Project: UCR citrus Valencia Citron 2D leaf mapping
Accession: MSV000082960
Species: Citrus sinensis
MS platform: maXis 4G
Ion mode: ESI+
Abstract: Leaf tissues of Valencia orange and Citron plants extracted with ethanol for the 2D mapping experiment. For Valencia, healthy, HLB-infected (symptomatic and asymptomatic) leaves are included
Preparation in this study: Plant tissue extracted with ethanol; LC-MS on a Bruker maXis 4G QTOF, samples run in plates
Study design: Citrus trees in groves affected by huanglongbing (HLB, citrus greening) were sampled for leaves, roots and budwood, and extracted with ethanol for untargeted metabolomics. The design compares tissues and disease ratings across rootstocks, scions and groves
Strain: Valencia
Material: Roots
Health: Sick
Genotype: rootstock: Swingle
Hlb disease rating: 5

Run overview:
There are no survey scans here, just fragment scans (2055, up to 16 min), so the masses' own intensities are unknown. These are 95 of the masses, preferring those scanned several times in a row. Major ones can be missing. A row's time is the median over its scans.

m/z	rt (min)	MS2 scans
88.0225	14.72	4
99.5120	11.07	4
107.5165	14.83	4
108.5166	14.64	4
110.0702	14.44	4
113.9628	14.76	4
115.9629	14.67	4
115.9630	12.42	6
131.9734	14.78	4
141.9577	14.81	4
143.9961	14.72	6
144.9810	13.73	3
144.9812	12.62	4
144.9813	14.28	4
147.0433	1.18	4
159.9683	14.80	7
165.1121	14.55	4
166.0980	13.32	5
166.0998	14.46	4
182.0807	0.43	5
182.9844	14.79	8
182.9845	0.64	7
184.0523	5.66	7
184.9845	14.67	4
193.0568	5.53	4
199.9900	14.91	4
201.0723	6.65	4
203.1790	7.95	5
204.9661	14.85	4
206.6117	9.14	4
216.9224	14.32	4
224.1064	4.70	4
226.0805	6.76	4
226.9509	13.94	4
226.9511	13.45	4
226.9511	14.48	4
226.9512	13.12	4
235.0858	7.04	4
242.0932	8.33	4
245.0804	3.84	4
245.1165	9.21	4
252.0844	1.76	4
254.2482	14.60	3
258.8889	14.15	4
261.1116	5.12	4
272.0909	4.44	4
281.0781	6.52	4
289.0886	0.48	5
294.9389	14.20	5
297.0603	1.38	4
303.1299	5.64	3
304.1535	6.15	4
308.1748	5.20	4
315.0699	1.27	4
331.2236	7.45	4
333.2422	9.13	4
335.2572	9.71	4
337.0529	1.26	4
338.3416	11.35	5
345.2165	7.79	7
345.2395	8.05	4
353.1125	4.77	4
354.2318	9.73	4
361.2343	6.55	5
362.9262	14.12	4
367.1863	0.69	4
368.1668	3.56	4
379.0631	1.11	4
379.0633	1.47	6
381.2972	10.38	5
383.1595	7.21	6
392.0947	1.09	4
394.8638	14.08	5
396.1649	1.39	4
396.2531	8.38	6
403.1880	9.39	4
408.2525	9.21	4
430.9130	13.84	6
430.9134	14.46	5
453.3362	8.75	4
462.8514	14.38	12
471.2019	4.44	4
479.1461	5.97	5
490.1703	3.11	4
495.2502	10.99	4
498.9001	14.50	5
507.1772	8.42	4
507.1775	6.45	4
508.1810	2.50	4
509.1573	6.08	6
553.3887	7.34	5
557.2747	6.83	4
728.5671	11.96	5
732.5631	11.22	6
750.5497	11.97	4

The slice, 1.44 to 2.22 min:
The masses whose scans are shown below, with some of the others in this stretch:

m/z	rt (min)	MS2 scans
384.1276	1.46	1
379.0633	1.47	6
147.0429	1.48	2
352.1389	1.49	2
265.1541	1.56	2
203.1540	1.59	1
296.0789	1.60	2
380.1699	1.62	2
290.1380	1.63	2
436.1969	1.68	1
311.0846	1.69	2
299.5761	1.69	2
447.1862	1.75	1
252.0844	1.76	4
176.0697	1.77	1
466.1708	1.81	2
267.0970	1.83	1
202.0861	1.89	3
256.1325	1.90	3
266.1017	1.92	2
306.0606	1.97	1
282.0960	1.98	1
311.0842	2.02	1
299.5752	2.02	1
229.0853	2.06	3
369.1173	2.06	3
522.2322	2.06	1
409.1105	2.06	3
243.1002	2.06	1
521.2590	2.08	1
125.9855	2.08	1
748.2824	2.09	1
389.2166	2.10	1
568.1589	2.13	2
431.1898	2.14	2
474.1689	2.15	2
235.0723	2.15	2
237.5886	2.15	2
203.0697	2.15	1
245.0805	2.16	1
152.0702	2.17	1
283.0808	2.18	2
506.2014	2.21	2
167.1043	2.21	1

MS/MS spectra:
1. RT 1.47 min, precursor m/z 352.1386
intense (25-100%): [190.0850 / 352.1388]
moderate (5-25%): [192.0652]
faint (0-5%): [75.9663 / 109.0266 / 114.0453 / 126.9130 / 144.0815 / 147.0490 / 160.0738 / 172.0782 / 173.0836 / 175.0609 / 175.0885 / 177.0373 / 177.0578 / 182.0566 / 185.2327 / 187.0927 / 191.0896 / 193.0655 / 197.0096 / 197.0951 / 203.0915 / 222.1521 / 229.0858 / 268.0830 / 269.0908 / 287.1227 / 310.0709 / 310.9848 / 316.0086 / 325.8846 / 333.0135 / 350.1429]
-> Assigned ions: 192.0652 C10H10NO3+, 190.0850 C11H12NO2+, 144.0815 C10H10N+. C17H22NO7+; most likely C17H21NO7 as [M+H]+. No structure assigned. Estimated probability 0.94. Likely class: Quinolines and derivatives.
Structure candidates for C17H21NO7 [M+H]+, most likely first: Cn1c(=O)cc(COC2OC(CO)C(O)C(O)C2O)c2ccccc21 (in silico): 0.09 | Cn1c(COC2OC(CO)C(O)C(O)C2O)cc(=O)c2ccccc21 (in silico): 0.08 | not listed: 0.83

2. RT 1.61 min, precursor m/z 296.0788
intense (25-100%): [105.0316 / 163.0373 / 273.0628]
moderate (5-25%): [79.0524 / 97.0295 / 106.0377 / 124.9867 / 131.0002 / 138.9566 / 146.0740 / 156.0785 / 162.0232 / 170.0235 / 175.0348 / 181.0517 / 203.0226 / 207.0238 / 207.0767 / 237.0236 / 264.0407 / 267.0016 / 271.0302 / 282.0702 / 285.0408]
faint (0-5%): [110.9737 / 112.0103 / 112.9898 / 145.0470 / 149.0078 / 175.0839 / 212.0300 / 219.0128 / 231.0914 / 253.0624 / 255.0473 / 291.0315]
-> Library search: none. Candidate ion formulas, none certain: C13H15ClN3O3+ 0.21. Fragments with one fitting formula: 97.0295 C5H5O2+.

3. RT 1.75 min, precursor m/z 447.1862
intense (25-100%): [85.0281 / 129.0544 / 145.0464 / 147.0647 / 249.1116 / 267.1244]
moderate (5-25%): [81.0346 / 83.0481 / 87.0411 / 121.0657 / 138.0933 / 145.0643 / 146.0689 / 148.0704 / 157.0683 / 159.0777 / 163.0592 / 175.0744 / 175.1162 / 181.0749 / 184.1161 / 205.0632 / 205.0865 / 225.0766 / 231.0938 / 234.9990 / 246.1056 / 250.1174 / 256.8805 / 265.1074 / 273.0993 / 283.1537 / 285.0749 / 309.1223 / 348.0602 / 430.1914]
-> C20H31O11+; most likely C20H30O11 as [M+H]+. No structure assigned. Estimated probability 0.94.

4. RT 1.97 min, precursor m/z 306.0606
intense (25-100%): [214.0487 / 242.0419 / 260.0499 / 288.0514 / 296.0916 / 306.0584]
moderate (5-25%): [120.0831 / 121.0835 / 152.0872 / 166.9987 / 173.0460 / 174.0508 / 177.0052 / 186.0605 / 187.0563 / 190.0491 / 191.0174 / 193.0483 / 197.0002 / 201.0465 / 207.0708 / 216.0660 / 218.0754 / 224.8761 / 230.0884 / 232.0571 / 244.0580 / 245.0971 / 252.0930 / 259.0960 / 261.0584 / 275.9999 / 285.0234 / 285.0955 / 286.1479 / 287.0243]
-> Fragment formulas: 288.0514 C14H10NO6+, 216.0660 C12H10NO3+, 214.0487 C12H8NO3+, 191.0174 C6H7O7+. Best ion formula, uncertain: C14H12NO7+. Estimated probability 0.87.

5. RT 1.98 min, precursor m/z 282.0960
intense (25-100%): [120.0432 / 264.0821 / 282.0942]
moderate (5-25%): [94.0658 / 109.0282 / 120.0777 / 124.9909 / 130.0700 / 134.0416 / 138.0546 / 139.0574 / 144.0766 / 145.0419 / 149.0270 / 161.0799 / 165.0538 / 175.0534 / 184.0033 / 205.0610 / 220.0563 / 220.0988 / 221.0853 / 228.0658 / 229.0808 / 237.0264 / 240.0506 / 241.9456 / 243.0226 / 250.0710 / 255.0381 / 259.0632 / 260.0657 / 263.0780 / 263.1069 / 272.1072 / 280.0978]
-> Composition C13H16NO6+; not identified further. A better scan would help confirm this. Estimated probability 0.95.
Structure candidates for C13H17NO7 [M+H-H2O]+, most likely first: Nc1ccc(C(=O)OCC2OC(O)C(O)C(O)C2O)cc1 (in silico): 0.12 | anthraniloyl-O-glucose, Nc1ccccc1C(=O)OC1OC(CO)C(O)C(O)C1O: 0.05 | Nc1ccccc1C(=O)OCC1OC(O)C(O)C(O)C1O (in silico): 0.04 | Nc1ccc(C(=O)OCC(O)C(O)C(O)C(O)C=O)cc1 (in silico): 0.03 | not listed: 0.76

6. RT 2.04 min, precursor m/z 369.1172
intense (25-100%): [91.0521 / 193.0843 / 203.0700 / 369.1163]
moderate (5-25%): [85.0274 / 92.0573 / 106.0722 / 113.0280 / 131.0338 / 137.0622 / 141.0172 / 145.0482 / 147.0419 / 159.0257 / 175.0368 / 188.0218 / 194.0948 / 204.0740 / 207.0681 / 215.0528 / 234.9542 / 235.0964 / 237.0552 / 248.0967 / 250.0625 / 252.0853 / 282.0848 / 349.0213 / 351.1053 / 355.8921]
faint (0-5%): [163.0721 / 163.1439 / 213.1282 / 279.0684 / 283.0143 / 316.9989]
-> Best ion formula, uncertain: C17H21O9+. Estimated probability 0.57.

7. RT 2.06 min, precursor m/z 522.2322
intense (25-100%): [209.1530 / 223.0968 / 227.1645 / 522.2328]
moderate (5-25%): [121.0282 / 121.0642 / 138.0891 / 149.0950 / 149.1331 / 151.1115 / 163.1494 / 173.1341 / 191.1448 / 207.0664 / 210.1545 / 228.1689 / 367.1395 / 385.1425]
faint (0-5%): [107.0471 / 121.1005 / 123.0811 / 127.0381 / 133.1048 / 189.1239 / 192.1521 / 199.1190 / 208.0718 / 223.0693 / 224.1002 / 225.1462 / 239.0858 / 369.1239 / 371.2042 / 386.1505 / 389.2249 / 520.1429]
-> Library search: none. No confident formula. Fragments with one fitting formula: 163.1494 C12H19+, 149.1331 C11H17+.

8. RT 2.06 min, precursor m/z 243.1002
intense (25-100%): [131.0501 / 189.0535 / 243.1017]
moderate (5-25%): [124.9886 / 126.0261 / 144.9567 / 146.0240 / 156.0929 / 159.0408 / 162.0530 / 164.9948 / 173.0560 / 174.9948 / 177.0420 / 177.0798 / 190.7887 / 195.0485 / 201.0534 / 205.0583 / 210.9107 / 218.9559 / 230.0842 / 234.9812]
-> Composition C15H15O3+; not identified further. A better scan would help confirm this.

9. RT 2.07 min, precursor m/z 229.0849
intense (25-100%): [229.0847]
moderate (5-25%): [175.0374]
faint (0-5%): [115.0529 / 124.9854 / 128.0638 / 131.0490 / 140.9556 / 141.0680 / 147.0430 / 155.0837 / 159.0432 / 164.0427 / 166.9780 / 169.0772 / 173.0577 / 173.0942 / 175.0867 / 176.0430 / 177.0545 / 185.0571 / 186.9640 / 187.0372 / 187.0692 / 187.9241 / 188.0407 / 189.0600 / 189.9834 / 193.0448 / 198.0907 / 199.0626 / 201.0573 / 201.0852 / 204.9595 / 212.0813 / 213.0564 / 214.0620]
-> C14H13O3+; most likely C14H12O3 as [M+H]+. No structure assigned. Estimated probability 0.80. Likely class: Coumarins and derivatives. A better scan would help confirm this.
Structure candidates for C14H12O3 [M+H]+, most likely first: Seselin, CC1(C)C=Cc2c(ccc3ccc(=O)oc23)O1: 0.08 | angenomalin, C=C(C)C1Cc2c(ccc3ccc(=O)oc23)O1: 0.07 | not listed: 0.85

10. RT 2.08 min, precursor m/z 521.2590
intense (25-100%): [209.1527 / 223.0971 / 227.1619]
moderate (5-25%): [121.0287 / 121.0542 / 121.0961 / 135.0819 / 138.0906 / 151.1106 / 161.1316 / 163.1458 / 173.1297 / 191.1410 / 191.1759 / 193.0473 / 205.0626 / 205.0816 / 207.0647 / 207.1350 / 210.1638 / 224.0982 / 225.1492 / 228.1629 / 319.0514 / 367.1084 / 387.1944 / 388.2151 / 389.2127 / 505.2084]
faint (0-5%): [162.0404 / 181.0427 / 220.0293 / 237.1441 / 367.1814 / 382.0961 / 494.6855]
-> Composition C24H41O12+; not identified further. Estimated probability 0.97.
Structure candidates for C24H40O12 [M+H]+, most likely first: CC1=CC(=O)CC(C)(C)C1(O)CCC(C)OC1OC(COC2OC(CO)C(O)C2O)C(O)C(O)C1O: 0.15 | CC(C=CC1(O)C(C)CC(=O)CC1(C)C)OC1OC(COC2OCC(O)C(O)C2O)C(O)C(O)C1O: 0.07 | not listed: 0.78

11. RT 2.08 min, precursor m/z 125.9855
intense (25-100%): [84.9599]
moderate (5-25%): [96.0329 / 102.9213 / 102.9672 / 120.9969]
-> Likely calcium adduct ion: CaC3H4NO2+. A better scan would help confirm this. Estimated probability 0.87.

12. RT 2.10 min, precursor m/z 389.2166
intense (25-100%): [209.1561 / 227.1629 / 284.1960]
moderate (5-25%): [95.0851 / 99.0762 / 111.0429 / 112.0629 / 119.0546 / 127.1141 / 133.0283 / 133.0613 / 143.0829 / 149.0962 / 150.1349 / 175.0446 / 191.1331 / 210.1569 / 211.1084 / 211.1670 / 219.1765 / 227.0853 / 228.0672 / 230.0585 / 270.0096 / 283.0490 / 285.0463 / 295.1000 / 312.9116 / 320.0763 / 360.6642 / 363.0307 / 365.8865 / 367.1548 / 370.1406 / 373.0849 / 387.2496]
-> Assigned product ions: 227.1629 C13H23O3+, 149.0962 C10H13O+, 133.0283 C8H5O2+, 111.0429 C6H7O2+, 95.0851 C7H11+. Best ion formula, uncertain: C19H33O8+. Much of the strong signal is not assigned to this ion.

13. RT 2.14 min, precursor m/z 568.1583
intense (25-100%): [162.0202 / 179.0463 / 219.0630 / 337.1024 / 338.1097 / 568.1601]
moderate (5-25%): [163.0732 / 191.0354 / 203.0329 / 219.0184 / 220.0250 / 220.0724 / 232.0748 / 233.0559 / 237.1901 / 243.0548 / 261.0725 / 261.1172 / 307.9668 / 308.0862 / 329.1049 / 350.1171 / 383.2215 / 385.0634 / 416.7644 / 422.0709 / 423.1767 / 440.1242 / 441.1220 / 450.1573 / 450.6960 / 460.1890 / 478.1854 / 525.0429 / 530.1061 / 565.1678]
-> C24H30N3O11S+; most likely C24H29N3O11S as [M+H]+. No structure assigned. Estimated probability 0.78. Likely class: Carboxylic acids and derivatives. A better scan would help confirm this.
Structure candidates for C24H29N3O11S [M+H]+, most likely first: COc1cc2oc(=O)ccc2cc1C(SCC(NC(=O)CCC(N)C(=O)O)C(=O)NCC(=O)O)C(O)C(C)=O: 0.08 | CC1(C)Oc2cc(O)c3ccc(=O)oc3c2C(SCC(NC(=O)CCC(N)C(=O)O)C(=O)NCC(=O)O)C1O (in silico): 0.06 | not listed: 0.86

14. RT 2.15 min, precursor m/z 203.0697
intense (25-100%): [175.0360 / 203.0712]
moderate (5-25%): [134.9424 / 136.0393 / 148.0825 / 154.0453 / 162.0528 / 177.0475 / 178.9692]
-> Composition C12H11O3+; not identified further. A better scan would help confirm this.

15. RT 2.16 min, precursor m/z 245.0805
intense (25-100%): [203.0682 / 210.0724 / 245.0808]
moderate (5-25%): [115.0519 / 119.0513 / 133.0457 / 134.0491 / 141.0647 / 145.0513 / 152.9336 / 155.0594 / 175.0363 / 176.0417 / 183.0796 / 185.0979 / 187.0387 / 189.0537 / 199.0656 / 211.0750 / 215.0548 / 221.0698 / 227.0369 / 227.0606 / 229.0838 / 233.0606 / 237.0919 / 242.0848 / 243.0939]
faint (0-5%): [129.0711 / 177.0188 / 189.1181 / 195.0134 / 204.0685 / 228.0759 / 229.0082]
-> Fragments: 203.0682 C12H11O3+, 189.0537 C11H9O3+, 187.0387 C11H7O3+, 183.0796 C13H11O+. C14H13O4+; most likely C14H12O4 as [M+H]+. No structure assigned. Estimated probability 0.72.
Structure candidates, most likely first: Khellactone, CC1(C)Oc2ccc3ccc(=O)oc3c2C(O)C1O as [M+H-H2O]+: 0.06 | Suberenone, COc1cc2oc(=O)ccc2cc1C=CC(C)=O as [M+H]+: 0.04 | (2-oxo-8-prop-2-enylchromen-7-yl) acetate, C=CCc1c(OC(C)=O)ccc2ccc(=O)oc12 as [M+H]+: 0.03 | not listed: 0.87

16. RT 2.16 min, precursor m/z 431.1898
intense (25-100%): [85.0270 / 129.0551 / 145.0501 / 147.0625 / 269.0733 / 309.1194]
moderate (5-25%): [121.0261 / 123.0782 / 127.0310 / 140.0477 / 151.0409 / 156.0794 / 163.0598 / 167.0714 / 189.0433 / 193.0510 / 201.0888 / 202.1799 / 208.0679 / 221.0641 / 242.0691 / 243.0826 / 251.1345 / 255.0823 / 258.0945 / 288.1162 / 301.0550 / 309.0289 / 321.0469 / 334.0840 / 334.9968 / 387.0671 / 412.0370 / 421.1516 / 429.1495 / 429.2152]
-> Composition C20H31O10+; not identified further. Another ion of the same compound would help confirm this.

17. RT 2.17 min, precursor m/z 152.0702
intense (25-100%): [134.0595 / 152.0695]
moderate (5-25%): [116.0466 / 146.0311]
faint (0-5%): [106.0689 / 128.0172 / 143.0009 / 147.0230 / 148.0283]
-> Likely N-Methylanthranilic Acid, CNc1ccccc1C(=O)O (C8H9NO2, [M+H]+). A better scan would help confirm this. Estimated probability 0.75.
Structure candidates for C8H9NO2 [M+H]+, most likely first: N-Methylanthranilic Acid, CNc1ccccc1C(=O)O: 0.75 | 1,3-dihydroindole-2,2-diol, OC1(O)Cc2ccccc2N1: 0.04 | not listed: 0.21

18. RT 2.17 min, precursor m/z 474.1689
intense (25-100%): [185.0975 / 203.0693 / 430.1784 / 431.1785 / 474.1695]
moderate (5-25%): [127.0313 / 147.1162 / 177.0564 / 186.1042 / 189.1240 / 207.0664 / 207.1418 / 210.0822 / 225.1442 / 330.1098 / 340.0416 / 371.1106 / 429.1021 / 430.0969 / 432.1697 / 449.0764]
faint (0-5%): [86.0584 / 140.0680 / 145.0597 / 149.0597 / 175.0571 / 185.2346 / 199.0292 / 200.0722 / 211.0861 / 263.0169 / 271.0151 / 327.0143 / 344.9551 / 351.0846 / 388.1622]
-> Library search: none. No confident formula. Losses from the precursor: CO2 to 430.1784. Fragments with one fitting formula: 145.0597 C5H9N2O3+.

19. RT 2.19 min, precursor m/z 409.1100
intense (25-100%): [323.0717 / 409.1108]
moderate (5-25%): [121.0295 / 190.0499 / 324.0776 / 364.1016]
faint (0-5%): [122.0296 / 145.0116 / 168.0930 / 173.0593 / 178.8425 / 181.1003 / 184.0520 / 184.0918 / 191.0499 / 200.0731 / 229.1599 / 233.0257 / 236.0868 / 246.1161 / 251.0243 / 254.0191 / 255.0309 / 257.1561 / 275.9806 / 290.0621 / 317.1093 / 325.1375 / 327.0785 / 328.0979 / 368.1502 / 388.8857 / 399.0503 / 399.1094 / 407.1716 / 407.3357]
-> Best ion formula, uncertain: C17H22NaO10+. A better scan would help confirm this. Estimated probability 0.82.

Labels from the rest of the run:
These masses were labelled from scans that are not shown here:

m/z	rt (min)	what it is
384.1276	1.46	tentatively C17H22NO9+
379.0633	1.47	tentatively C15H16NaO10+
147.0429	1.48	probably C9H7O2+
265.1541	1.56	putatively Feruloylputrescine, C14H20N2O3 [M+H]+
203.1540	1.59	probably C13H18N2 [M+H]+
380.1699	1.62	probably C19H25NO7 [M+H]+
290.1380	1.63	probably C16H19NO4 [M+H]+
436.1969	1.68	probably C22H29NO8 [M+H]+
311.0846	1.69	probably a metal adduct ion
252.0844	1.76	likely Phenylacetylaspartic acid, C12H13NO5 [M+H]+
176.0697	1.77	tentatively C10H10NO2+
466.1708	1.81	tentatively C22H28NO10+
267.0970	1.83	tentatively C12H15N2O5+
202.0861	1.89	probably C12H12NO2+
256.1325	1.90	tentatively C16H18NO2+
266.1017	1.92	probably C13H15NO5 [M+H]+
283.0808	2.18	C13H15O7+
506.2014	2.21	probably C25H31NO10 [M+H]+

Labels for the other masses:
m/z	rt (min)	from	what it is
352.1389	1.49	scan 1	probably C17H21NO7 [M+H]+
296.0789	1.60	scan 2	no label
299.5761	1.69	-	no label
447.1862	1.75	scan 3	probably C20H30O11 [M+H]+
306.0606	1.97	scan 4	tentatively C14H12NO7+
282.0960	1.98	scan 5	probably C13H16NO6+
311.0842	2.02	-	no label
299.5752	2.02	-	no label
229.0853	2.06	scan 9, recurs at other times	probably C14H12O3 [M+H]+ (perhaps background, or a peak's tail)
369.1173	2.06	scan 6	tentatively C17H21O9+
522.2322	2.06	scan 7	no label
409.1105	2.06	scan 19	tentatively C17H22NaO10+
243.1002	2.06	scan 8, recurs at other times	probably C15H15O3+ (perhaps background, or a peak's tail)
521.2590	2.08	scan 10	C24H41O12+
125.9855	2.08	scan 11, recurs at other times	probably a calcium adduct ion (perhaps background, or a peak's tail)
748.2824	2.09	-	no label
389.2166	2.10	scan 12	tentatively C19H33O8+ (the spectrum may be mixed)
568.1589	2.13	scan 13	probably C24H29N3O11S [M+H]+
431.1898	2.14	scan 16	probably C20H31O10+
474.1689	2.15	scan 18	no label
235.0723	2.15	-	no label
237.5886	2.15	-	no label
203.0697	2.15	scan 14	probably C12H11O3+
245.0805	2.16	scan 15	probably C14H12O4 [M+H]+
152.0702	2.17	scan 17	likely N-Methylanthranilic Acid, C8H9NO2 [M+H]+
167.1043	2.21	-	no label